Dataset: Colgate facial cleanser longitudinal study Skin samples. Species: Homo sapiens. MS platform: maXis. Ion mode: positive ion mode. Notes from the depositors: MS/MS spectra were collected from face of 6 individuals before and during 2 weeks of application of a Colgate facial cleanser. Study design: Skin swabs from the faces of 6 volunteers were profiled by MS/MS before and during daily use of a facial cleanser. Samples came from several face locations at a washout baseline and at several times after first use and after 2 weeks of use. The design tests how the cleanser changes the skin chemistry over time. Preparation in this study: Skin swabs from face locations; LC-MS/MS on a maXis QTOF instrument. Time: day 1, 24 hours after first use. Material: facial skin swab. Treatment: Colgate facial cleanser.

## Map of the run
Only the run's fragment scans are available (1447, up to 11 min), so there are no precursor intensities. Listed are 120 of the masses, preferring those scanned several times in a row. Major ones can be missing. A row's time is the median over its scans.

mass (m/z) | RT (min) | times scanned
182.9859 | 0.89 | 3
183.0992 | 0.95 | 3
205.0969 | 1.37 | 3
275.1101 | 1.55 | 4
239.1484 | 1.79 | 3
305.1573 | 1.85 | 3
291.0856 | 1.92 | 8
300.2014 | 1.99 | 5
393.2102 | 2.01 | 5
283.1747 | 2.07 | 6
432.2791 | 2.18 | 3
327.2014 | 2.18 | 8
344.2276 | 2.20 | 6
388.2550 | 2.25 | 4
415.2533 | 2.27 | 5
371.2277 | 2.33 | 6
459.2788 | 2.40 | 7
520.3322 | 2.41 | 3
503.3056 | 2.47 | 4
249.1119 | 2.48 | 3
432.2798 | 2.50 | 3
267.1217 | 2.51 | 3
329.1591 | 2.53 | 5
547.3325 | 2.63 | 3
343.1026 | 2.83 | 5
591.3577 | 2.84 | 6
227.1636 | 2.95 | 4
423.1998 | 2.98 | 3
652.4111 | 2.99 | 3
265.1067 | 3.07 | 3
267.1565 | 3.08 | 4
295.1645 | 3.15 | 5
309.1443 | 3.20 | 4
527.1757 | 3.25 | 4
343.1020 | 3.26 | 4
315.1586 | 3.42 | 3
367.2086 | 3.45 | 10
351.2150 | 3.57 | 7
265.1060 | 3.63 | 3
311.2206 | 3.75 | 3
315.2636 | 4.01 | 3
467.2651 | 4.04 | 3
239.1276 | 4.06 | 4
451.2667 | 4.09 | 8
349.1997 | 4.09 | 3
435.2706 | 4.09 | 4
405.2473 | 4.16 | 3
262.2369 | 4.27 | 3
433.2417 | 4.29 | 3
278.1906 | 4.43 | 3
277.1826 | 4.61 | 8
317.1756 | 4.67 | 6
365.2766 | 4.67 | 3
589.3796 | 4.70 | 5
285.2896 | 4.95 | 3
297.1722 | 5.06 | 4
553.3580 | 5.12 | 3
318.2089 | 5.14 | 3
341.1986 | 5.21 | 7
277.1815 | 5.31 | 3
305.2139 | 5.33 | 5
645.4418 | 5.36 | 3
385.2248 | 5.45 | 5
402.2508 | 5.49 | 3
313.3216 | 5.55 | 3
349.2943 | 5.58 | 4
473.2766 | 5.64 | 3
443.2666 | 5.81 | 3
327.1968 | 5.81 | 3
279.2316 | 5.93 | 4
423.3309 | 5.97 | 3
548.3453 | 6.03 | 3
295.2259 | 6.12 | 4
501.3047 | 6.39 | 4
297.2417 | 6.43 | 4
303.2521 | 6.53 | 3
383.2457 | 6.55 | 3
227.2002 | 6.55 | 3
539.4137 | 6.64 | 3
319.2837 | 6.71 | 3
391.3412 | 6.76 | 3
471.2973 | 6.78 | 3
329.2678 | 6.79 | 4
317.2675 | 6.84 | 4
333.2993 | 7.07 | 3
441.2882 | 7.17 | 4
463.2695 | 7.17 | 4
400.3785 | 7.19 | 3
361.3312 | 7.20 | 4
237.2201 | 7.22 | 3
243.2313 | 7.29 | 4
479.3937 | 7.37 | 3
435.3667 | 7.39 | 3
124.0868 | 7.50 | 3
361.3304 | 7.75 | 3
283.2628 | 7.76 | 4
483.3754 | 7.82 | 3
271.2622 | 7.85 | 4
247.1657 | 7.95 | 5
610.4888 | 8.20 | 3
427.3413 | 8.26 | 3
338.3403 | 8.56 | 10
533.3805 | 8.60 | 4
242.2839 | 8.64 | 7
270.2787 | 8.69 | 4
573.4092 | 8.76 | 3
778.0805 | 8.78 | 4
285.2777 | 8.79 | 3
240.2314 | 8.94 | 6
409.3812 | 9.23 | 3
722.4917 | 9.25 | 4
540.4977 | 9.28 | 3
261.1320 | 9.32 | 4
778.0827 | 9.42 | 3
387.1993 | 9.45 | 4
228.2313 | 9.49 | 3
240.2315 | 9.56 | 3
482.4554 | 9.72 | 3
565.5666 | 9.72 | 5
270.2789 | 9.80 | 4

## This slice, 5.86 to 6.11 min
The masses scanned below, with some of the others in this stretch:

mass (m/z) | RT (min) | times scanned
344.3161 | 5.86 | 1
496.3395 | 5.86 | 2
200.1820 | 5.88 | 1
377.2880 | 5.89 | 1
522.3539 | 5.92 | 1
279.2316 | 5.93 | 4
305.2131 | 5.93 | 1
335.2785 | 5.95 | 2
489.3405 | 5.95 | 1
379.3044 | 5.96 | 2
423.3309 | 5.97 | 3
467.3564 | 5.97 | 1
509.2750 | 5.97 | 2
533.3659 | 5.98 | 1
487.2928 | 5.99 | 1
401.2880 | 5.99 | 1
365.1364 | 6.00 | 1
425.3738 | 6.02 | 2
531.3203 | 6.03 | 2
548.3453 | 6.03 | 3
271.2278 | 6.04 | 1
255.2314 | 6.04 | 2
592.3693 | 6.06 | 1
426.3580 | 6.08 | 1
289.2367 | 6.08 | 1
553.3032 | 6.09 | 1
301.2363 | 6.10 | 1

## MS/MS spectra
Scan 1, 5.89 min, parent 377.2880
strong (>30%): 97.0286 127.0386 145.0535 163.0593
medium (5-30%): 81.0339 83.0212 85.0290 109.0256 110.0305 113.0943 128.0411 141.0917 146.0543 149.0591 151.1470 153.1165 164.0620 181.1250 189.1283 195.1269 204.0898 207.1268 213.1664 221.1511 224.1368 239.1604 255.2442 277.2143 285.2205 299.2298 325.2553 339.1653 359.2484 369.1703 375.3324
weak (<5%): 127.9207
Best ion formula, uncertain: C20H41O6+. Some main peaks are unassigned, so the spectrum may be mixed.

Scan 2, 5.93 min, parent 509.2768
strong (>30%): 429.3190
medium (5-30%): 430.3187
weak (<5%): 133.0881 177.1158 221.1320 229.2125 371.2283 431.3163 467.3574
[M+Na]+ of C22H46O9S; a weak lead is C12-alkyl-5-ethoxy-sulfate, CCCCCCCCCCCCOCCOCCOCCOCCOCCOS(=O)(=O)O or something close to it. Class: Organic sulfuric acids and derivatives.
Fragment ions: 429.3190: C22H46NaO6+ loss of SO3 | 371.2283: C16H35O9+

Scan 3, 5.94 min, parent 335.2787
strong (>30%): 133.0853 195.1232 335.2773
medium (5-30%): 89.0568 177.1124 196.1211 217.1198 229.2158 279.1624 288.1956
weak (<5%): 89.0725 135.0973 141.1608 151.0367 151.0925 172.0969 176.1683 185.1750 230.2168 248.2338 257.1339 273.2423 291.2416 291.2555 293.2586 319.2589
Ion C18H39O5+, likely [M+H]+ of C18H38O5; structure open. Class: Organooxygen compounds. A better scan would help confirm this.
Candidates for C18H38O5 [M+H]+, with the chance of each: 2-[2-[2-(2-decoxyethoxy)ethoxy]ethoxy]ethanol, CCCCCCCCCCOCCOCCOCCOCCO 0.30 | 2-[2-[2-[2-(2-methylnonoxy)ethoxy]ethoxy]ethoxy]ethanol, CCCCCCCC(C)COCCOCCOCCOCCO 0.05 | 2-[2-[2-[2-(4-methylnonoxy)ethoxy]ethoxy]ethoxy]ethanol, CCCCCC(C)CCCOCCOCCOCCOCCO 0.03 | 2-[2-[2-[2-(3-methylnonoxy)ethoxy]ethoxy]ethoxy]ethanol, CCCCCCC(C)CCOCCOCCOCCOCCO 0.03 | 2-[2-[2-(2-decan-5-yloxyethoxy)ethoxy]ethoxy]ethanol, CCCCCC(CCCC)OCCOCCOCCOCCO 0.03 | not listed 0.56
Fragment ions: 335.2773: C18H39O5+ precursor | 273.2423: C16H33O3+ loss of C2H6O2 | 229.2158: C14H29O2+ | 195.1232: C8H19O5+

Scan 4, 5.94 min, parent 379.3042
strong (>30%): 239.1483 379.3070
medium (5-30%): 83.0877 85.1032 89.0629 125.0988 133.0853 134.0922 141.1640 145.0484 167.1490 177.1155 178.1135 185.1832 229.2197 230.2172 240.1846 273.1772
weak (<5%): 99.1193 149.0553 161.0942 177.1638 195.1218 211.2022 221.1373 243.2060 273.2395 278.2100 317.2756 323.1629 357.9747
Best ion formula, uncertain: C20H43O6+.

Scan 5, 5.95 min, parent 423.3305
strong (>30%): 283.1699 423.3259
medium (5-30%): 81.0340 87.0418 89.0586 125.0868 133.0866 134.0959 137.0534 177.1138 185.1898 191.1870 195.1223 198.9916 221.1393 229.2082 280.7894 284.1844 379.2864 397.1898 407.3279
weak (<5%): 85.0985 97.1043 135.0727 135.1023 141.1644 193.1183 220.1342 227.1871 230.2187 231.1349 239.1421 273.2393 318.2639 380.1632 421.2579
Small ions: 141.1644 C10H21+, 134.0959 C9H12N+, 89.0586 C4H9O2+. Possible markers: 89.0586 (polyethylene glycol unit).

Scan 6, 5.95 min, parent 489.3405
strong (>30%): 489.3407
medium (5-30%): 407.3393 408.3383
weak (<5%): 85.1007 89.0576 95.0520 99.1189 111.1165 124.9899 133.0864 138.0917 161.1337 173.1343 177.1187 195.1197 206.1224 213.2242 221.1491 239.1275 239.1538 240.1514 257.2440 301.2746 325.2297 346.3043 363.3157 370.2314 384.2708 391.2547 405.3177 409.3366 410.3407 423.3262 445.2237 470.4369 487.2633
Best ion formula, uncertain: C24H50NaO8+. This ion alone may not settle the call.
Fragment ions: 489.3407: C24H50NaO8+ precursor | 407.3393: C22H47O6+ loss of C2H3NaO2 | 301.2746: C18H37O3+ | 133.0864: C6H13O3+ | 85.1007: C6H13+

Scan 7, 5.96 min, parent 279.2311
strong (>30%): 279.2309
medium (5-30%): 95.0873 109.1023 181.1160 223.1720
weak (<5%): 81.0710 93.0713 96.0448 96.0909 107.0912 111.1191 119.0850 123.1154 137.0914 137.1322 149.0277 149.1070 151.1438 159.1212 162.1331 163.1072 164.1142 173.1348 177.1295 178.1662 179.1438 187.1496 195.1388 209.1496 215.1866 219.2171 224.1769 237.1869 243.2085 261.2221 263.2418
Ion formula C18H31O2+; adduct and structure open.

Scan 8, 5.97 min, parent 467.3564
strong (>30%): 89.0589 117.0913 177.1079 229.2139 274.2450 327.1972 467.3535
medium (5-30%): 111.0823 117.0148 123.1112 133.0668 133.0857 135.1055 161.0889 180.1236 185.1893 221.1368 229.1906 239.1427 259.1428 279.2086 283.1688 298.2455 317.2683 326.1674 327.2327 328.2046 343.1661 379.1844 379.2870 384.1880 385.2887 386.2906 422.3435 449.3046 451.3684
Best ion formula, uncertain: C24H51O8+. Some main peaks are unassigned, so the spectrum may be mixed.

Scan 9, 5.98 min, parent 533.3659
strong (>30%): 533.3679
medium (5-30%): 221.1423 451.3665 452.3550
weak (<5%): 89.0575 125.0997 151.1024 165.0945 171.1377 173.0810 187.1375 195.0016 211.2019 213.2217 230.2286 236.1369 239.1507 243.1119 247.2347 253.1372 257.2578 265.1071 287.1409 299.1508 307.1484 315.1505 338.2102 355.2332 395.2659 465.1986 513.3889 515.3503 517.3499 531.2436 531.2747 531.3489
Best ion formula, uncertain: C26H54NaO9+. This ion alone may not settle the call.

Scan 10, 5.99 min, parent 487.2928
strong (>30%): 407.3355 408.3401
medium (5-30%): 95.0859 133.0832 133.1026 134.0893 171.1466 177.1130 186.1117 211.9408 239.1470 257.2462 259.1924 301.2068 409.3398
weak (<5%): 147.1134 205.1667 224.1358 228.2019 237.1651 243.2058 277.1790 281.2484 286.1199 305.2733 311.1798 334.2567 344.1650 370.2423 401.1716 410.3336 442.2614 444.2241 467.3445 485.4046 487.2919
Elutes with scan 2, and together they fit one molecule, C22H46O9S, as [M+Na]+ there and [M+H]+ here. Without that clue: Best ion formula, uncertain: C30H44ClO3+. A better scan would help confirm this. Some main peaks are unassigned, so the spectrum may be mixed.

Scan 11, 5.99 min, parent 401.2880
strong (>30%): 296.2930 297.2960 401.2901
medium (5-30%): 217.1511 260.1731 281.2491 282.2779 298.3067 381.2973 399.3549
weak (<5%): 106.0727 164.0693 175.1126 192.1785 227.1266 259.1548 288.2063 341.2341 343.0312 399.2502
Best ion formula, uncertain: C20H42NaO6+. This ion alone may not settle the call.

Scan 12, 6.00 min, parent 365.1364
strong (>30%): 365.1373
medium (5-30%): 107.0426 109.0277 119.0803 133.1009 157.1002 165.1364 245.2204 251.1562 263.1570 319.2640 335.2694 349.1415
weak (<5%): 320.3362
Ion formula C20H22NaO5+; adduct and structure open. This ion alone may not settle the call.

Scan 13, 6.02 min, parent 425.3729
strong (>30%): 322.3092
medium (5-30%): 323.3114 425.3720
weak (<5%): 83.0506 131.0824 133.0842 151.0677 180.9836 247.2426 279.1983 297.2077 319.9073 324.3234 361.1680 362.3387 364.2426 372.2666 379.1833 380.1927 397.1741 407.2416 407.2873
[M+H]+ of C25H48N2O3; a weak lead is CCCCCCCCC=CCCCCCCCC(=O)NCCC[N+](C)(C)CC(=O)[O-] or something close to it.
Fragment ions: 425.3720: C25H49N2O3+ precursor | 322.3092: C21H40NO+ | 247.2426: C18H31+

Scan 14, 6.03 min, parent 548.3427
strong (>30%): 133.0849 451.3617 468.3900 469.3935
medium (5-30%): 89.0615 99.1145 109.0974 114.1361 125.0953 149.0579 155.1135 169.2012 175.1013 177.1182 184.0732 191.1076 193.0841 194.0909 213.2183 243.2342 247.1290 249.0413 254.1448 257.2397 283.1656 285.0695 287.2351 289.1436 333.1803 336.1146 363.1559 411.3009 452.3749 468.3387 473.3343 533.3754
Best ion formula, uncertain: C24H54NO10S+. A better scan would help confirm this.

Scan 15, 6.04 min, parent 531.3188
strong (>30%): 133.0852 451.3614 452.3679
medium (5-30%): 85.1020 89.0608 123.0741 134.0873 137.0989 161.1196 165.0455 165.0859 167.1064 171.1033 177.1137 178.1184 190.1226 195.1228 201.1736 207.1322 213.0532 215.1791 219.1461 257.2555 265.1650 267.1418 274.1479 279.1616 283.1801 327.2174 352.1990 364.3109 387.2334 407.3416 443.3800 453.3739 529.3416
Best ion formula, uncertain: C24H51O10S+. A better scan would help confirm this.
Candidates for C24H50O10S [M+H]+, with the chance of each: CCCCCCCCCCCCOCCOCCOCCOCCOCCOCCOS(=O)(=O)O 0.24 | not listed 0.76
Fragment ions: 451.3614: C24H51O7+ loss of SO3 | 279.1616: C13H27O4S+ | 265.1650: C12H25O6+ | 215.1791: C16H23+ | 195.1228: C8H19O5+ | 167.1064: C10H15O2+ | 133.0852: C6H13O3+ | 89.0608: C4H9O2+ | 85.1020: C6H13+

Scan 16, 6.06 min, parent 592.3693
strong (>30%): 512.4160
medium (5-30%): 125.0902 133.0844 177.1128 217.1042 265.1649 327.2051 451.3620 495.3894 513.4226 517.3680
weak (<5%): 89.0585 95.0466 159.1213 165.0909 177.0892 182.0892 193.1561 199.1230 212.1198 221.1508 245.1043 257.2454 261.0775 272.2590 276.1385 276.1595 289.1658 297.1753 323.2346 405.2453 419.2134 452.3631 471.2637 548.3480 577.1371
Best ion formula, uncertain: C26H58NO11S+. A better scan would help confirm this.

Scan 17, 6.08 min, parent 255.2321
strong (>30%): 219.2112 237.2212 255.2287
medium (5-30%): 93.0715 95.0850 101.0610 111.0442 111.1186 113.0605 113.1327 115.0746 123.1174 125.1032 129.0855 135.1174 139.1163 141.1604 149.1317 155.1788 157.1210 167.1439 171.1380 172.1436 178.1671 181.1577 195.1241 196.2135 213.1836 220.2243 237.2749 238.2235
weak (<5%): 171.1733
Ranked ion formulas (unconfirmed): C16H31O2+, score 0.93. Under C16H31O2+: peaks explained: 237.2212 C16H29O+, 219.2112 C16H27+, 213.1836 C13H25O2+, 181.1577 C12H21O+, 171.1733 C11H23O+, 171.1380 C10H19O2+, 167.1439 C11H19O+, 157.1210 C9H17O2+, 155.1788 C11H23+, 135.1174 C10H15+, 123.1174 C9H15+, 115.0746 C6H11O2+, 113.1327 C8H17+, 113.0605 C6H9O2+, 95.0850 C7H11+. Mass differences fit H2O to 237.2212, 2 H2O to 219.2112.

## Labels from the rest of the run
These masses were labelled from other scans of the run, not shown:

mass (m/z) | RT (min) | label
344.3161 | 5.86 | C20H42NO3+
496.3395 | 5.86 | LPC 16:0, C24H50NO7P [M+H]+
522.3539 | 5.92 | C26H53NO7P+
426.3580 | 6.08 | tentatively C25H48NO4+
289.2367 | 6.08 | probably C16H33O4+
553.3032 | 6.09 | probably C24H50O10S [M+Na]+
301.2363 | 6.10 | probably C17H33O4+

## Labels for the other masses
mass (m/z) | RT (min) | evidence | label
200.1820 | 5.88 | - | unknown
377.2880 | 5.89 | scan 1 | tentatively C20H41O6+ (the spectrum may be mixed)
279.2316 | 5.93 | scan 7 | probably C18H31O2+
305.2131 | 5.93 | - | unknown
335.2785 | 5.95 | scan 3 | probably C18H38O5 [M+H]+
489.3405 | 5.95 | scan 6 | tentatively C24H50NaO8+
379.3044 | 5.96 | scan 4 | tentatively C20H43O6+
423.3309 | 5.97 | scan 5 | unknown
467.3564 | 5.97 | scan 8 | tentatively C24H51O8+ (the spectrum may be mixed)
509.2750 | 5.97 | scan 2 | tentatively C12-alkyl-5-ethoxy-sulfate or an isomer, C22H46O9S [M+Na]+, usually a lab contaminant
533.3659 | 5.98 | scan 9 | tentatively C26H54NaO9+
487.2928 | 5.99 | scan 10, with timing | tentatively C30H44ClO3+ (the spectrum may be mixed), though it may just be [M+H]+ of the molecule that gives 509.2750 (tentatively C12-alkyl-5-ethoxy-sulfate or an isomer), usually a lab contaminant
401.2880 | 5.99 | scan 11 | tentatively C20H42NaO6+
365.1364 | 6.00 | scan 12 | probably C20H22NaO5+
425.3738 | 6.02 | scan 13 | tentatively CCCCCCCCC=CCCCCCCCC(=O)NCCC[N+](C)(C)CC(=O)[O-] or an isomer, C25H48N2O3 [M+H]+, usually a lab contaminant
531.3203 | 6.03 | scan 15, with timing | probably [M+H]+ of the molecule that gives 553.3032 (C24H50O10S)
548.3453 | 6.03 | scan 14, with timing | probably [M+NH4]+ of the molecule that gives 553.3032 (C24H50O10S)
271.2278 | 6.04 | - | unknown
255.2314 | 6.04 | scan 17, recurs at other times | unknown (perhaps background, or a peak's tail)
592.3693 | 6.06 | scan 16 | tentatively C26H58NO11S+

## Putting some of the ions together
- At 6.09 min, 3 masses probably come from one molecule, C24H50O10S: 553.3032 [M+Na]+, 531.3203 [M+H]+ and 548.3453 [M+NH4]+.